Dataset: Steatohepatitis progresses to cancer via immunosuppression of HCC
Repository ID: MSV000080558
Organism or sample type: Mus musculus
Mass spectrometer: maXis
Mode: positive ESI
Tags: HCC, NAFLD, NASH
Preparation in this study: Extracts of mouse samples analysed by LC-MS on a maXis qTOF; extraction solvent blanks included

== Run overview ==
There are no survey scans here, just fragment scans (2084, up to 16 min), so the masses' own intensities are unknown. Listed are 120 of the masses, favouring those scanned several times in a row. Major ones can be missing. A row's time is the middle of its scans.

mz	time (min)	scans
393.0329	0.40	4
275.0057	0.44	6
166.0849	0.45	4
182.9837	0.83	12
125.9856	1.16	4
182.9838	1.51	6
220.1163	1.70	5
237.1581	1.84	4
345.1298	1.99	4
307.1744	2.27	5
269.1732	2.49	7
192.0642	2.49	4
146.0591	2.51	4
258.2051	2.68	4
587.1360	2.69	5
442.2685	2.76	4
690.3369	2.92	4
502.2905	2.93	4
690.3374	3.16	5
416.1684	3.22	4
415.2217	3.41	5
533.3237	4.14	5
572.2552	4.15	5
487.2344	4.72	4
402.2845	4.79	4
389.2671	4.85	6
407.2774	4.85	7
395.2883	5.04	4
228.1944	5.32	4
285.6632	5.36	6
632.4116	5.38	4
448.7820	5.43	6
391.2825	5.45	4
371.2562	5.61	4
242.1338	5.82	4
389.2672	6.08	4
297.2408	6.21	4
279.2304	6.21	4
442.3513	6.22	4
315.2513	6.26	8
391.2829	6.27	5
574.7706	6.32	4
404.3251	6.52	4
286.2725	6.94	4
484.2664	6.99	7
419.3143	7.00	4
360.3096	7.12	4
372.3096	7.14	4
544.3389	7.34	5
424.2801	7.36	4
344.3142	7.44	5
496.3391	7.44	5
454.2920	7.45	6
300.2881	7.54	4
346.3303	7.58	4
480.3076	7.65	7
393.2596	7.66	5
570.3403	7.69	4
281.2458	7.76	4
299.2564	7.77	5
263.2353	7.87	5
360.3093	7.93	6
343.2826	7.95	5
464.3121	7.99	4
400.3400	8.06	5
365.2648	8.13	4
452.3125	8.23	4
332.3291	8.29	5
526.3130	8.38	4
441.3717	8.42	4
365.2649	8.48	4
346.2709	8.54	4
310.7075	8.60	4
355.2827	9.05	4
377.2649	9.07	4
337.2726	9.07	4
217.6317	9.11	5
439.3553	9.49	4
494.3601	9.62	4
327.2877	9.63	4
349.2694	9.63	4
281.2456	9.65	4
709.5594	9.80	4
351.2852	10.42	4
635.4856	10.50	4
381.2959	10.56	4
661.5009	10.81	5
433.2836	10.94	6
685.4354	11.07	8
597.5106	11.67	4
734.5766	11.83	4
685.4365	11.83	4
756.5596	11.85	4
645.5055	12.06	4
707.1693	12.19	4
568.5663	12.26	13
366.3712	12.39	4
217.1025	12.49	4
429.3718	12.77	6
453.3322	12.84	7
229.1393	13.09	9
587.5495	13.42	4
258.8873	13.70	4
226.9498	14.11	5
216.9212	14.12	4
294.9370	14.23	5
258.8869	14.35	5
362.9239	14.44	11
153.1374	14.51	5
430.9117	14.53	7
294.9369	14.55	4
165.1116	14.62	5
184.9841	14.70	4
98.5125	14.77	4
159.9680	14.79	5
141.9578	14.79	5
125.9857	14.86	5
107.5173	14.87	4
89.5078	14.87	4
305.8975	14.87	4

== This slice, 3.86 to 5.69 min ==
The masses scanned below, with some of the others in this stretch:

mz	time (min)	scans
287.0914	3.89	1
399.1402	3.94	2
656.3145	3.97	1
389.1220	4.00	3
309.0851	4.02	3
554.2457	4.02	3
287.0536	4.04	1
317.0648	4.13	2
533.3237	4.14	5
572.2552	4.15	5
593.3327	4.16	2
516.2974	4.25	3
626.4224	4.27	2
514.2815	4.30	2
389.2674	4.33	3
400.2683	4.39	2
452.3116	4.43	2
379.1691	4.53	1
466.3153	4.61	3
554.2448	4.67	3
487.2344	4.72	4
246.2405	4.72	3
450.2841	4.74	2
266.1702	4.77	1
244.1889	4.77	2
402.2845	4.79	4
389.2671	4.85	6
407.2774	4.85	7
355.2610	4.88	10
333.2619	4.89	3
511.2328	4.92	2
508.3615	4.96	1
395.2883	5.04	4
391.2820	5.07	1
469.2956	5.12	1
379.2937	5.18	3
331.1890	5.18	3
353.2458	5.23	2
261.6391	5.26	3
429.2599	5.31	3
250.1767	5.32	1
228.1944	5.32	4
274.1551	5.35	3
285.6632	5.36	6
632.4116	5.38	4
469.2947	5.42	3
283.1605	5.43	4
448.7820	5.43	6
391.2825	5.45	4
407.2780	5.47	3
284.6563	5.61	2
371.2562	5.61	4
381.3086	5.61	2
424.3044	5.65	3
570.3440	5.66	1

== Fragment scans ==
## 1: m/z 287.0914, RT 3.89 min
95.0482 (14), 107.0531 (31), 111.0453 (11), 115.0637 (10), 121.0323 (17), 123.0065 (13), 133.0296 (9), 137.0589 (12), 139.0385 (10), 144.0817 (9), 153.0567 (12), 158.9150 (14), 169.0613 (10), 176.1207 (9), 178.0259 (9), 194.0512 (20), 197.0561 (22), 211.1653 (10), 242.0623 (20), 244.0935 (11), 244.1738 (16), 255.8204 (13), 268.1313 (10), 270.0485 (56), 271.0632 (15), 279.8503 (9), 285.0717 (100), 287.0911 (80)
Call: Ion formula probably C16H15O5+. This scan alone may not settle the call. Some main peaks are unassigned, so the spectrum may be mixed.

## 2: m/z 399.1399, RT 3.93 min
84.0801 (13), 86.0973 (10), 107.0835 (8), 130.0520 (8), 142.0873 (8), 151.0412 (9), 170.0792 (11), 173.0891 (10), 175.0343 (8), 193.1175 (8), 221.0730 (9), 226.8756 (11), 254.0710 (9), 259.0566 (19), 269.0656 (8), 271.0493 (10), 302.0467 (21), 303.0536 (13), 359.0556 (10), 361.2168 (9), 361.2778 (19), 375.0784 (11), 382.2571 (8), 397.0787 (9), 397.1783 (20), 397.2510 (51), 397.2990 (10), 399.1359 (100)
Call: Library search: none. Formula: undetermined. Low-mass fragments fit 86.0973 C5H12N+, 84.0801 C5H10N+.

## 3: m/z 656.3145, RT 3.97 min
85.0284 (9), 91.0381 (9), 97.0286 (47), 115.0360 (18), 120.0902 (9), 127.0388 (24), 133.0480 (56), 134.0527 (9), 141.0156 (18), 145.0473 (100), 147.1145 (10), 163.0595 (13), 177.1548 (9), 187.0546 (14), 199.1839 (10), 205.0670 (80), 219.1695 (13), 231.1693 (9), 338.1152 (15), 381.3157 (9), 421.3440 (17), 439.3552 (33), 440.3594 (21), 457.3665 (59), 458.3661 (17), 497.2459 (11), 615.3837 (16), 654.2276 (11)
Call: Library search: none. Formula: undetermined. Low-mass fragments fit 91.0381 C3H7O3+, 85.0284 C4H5O2+.

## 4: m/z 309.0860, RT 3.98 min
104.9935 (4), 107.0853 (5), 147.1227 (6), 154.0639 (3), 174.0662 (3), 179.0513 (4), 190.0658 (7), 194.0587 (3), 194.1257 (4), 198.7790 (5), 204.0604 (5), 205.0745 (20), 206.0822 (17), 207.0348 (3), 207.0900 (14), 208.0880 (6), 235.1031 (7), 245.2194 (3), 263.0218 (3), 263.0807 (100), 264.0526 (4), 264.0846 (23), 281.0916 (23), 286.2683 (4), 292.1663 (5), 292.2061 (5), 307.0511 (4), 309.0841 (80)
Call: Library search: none. Tentative formulas, best first: C17H13N2O4+, score 0.92. Top candidate: [M+H]+ of C17H12N2O4. Assuming C17H13N2O4+: assigned product ions: 281.0916 C16H13N2O3+, 263.0807 C16H11N2O2+, 205.0745 C14H9N2+, 190.0658 C14H8N+. Losses from the precursor: CO to 281.0916, CH2O2 to 263.0807.

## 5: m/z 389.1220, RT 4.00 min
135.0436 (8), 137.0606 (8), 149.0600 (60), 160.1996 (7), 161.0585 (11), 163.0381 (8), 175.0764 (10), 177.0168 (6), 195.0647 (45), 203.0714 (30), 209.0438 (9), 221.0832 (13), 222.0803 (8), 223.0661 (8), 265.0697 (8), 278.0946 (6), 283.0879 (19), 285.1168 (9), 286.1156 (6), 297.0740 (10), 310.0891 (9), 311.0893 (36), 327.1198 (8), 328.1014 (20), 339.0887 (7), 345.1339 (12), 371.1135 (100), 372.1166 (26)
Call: C20H21O8+; most likely C20H20O8 as [M+H]+. No structure assigned.
Assigned peaks:
135.0436 = C8H7O2+
137.0606 = C8H9O2+
149.0600 = C9H9O2+
161.0585 = C10H9O2+
163.0381 = C9H7O3+
175.0764 = C11H11O2+
177.0168 = C9H5O4+
195.0647 = C10H11O4+
203.0714 = C12H11O3+
209.0438 = C10H9O5+
265.0697 = C13H13O6+
297.0740 = C17H13O5+ (C3H8O3 lost)
311.0893 = C18H15O5+ (C2H6O3 lost)
345.1339 = C19H21O6+ (CO2 lost)
371.1135 = C20H19O7+ (H2O lost)

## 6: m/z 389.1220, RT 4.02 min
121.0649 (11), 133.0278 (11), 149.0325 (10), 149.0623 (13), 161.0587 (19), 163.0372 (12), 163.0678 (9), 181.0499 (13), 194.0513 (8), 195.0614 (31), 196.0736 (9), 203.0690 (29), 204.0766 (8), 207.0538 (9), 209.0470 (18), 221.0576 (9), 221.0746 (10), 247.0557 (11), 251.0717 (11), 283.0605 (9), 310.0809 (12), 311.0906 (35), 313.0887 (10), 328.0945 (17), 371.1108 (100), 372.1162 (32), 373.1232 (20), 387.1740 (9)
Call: C20H21O8+; most likely C20H20O8 as [M+H]+. No structure assigned.
Assigned peaks:
121.0649 = C8H9O+
133.0278 = C8H5O2+
161.0587 = C10H9O2+
181.0499 = C9H9O4+
203.0690 = C12H11O3+
251.0717 = C16H11O3+
283.0605 = C16H11O5+
311.0906 = C18H15O5+ (C2H6O3 lost)
328.0945 = C18H16O6+•
371.1108 = C20H19O7+ (H2O lost)

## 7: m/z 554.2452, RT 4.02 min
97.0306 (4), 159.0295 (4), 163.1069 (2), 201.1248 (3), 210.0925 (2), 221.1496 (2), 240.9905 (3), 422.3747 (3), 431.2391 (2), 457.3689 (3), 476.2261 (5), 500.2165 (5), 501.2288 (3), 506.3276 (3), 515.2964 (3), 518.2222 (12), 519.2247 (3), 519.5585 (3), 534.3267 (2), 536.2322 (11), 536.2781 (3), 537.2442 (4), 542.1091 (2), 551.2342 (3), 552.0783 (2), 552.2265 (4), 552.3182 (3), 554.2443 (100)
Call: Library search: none. Formula: undetermined. Losses from the precursor: 3 H2O to 500.2165. Low-mass fragments fit 163.1069 C6H15N2O3+.

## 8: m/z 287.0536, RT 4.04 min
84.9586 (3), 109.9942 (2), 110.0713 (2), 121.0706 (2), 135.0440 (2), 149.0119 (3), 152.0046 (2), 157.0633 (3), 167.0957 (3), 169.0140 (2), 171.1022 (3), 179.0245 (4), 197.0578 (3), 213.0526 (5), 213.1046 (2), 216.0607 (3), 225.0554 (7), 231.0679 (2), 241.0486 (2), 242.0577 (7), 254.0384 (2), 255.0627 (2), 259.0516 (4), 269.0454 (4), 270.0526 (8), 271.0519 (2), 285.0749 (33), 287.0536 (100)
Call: Composition C15H11O6+; not identified further.

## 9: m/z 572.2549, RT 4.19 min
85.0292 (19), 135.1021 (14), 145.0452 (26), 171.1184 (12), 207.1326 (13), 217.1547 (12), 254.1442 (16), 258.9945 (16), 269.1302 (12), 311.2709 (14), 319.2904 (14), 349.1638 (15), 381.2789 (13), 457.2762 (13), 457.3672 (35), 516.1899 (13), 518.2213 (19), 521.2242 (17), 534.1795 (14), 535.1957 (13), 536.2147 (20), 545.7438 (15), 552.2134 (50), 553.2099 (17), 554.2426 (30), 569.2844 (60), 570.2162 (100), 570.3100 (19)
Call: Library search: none. Formula: undetermined. Low-mass fragments fit 135.1021 C6H15O3+, 85.0292 C4H5O2+.

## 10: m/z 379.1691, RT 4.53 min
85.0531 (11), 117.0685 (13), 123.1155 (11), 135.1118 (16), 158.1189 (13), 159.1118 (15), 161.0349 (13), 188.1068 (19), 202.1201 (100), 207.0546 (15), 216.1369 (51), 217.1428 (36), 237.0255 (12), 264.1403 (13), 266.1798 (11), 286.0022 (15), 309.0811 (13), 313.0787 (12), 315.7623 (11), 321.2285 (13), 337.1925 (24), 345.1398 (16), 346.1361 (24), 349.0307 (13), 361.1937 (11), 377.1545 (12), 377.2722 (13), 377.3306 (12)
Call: Ion formula probably C19H27N2O4S+. This scan alone may not settle the call.
Assigned peaks:
135.1118 = C5H15N2O2+
159.1118 = C7H15N2O2+
161.0349 = C8H5N2O2+
188.1068 = C12H14NO+
207.0546 = C13H7N2O+
216.1369 = C14H18NO+
217.1428 = C11H21O4+
264.1403 = C15H22NOS+
345.1398 = C19H23NO3S+•
346.1361 = C18H22N2O3S+•

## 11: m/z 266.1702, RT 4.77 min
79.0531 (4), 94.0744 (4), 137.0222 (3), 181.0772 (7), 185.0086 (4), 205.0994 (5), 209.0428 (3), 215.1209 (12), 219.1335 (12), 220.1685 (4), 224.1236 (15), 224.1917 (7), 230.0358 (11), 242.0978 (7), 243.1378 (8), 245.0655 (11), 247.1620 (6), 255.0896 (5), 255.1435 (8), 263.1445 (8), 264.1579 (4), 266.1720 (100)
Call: Composition C13H25NNaO3+; not identified further. Another ion of the same compound would help confirm this.

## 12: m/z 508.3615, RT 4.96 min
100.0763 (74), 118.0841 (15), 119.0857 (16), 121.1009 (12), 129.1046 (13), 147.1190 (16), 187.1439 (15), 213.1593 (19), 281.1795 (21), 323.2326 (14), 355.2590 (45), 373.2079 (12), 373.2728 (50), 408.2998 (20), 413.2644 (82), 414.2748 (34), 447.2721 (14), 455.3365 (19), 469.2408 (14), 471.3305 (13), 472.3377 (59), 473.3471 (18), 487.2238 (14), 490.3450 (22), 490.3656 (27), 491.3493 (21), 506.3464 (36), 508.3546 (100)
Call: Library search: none. Formula: undetermined. Low-mass fragments fit 121.1009 C9H13+, 119.0857 C9H11+, 100.0763 C5H10NO+.

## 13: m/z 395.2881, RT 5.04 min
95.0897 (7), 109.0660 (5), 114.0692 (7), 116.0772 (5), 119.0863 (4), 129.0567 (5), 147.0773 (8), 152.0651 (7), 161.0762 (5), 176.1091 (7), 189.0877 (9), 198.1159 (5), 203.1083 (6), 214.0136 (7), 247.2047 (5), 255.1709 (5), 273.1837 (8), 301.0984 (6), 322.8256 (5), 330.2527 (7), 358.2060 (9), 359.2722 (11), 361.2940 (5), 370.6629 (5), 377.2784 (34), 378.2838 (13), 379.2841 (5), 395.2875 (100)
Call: Ion formula probably C22H39N2O4+. This scan alone may not settle the call.

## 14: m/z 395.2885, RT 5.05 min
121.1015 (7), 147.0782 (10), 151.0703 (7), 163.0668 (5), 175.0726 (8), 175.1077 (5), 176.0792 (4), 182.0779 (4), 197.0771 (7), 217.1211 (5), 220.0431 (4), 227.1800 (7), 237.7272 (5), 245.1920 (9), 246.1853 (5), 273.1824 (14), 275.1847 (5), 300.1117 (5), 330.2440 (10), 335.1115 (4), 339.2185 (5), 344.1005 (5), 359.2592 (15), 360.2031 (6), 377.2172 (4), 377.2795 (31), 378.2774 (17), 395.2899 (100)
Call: Ion formula probably C22H39N2O4+. This scan alone may not settle the call.

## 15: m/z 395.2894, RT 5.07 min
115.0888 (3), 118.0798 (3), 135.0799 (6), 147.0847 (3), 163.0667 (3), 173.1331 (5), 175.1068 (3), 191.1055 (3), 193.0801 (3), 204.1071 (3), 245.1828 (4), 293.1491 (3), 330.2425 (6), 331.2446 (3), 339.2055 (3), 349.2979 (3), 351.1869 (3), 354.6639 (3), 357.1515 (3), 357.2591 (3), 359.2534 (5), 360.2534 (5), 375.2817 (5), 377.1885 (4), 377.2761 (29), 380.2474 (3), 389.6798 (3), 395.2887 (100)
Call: Ion formula probably C22H39N2O4+. This scan alone may not settle the call.

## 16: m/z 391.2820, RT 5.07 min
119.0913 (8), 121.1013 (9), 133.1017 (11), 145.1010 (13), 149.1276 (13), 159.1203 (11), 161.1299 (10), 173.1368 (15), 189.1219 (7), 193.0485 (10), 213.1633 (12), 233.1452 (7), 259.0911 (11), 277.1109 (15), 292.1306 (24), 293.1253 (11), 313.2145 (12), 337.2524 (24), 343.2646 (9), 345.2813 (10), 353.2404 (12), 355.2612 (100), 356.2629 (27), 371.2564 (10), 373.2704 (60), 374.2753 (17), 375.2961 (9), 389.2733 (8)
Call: Composition C24H39O4+; not identified further.

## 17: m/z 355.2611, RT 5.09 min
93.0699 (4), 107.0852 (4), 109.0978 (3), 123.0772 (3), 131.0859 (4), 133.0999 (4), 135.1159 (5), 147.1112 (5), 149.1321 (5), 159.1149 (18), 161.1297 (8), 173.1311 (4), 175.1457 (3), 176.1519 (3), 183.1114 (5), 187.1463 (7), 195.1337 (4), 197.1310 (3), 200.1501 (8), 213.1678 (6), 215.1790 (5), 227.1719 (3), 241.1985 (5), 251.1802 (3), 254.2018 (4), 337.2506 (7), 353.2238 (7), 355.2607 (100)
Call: Composition C24H35O2+; not identified further.

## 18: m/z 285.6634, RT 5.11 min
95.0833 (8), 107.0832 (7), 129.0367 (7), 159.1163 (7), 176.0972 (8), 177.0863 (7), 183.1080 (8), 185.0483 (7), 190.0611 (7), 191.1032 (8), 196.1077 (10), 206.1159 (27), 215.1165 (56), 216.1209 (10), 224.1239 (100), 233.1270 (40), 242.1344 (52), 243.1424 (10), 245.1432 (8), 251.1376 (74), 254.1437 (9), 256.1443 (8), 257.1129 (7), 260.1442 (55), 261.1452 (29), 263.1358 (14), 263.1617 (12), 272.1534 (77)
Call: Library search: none. Formula: undetermined.

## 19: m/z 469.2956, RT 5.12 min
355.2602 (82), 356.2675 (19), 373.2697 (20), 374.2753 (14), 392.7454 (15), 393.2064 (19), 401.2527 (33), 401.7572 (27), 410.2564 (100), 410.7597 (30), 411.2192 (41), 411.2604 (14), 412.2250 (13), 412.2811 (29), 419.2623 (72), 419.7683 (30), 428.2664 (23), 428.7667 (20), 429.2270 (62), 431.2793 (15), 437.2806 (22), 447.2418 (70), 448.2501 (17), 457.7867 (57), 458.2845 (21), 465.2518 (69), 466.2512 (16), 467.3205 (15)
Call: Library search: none. Formula: undetermined.

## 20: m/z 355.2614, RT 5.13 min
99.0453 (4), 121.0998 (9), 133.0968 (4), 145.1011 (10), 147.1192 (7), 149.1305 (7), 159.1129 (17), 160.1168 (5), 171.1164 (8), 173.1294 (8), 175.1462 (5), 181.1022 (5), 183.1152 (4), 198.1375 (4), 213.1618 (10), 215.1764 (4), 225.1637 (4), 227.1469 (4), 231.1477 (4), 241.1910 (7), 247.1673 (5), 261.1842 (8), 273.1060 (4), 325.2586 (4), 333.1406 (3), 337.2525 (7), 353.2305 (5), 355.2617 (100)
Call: Composition C24H35O2+; not identified further.

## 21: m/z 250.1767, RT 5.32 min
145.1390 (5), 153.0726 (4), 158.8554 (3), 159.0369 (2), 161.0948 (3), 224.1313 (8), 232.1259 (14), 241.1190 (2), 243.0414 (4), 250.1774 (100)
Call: Composition C13H25NNaO2+; not identified further. Another ion of the same compound would help confirm this.

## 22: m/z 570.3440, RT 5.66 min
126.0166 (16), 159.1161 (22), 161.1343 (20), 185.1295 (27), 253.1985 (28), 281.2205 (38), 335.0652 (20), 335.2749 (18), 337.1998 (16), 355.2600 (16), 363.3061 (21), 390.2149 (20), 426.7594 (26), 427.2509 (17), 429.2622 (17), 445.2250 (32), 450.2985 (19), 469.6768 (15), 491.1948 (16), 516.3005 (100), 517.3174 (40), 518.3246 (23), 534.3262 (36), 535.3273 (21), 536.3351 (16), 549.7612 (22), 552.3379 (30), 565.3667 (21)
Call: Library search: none. Formula: undetermined. Losses from the precursor: 2 H2O to 534.3262. Low-mass fragments fit 159.1161 C12H15+.

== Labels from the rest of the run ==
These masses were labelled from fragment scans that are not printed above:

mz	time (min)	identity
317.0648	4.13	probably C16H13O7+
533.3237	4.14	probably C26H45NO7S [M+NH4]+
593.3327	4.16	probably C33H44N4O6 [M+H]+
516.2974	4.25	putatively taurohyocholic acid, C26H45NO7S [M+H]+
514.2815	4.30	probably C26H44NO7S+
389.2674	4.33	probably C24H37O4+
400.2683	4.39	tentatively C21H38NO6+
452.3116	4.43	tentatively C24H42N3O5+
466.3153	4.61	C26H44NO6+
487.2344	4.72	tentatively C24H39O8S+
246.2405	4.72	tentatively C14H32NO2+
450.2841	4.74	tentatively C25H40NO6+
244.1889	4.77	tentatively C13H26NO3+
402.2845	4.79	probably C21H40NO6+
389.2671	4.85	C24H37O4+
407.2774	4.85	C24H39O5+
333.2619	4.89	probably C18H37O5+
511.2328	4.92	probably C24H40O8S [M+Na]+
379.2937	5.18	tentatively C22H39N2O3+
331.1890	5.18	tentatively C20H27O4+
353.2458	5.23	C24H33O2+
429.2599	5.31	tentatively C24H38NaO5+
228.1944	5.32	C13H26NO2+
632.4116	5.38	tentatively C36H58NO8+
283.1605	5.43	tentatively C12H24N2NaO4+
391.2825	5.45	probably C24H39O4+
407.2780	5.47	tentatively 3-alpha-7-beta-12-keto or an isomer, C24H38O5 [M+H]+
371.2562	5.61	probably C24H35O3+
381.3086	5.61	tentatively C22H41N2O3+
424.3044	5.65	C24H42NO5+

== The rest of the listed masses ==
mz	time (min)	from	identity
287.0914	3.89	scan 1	tentatively C16H15O5+ (the spectrum may be mixed)
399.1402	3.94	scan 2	unlabelled
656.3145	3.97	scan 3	unlabelled
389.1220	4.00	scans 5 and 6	probably C20H20O8 [M+H]+
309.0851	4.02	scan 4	unlabelled
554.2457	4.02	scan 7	unlabelled
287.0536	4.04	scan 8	probably C15H11O6+
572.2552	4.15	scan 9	unlabelled
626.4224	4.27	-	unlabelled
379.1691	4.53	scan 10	tentatively C19H27N2O4S+
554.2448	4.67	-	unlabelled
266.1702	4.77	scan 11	probably C13H25NNaO3+
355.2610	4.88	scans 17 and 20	probably C24H35O2+
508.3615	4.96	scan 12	unlabelled
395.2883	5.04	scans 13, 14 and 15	tentatively C22H39N2O4+
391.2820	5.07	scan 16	probably C24H39O4+
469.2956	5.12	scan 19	unlabelled
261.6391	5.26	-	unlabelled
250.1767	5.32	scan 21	probably C13H25NNaO2+
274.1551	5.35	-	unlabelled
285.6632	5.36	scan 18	unlabelled
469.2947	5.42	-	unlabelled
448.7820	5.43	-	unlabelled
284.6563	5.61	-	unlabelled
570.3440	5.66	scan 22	unlabelled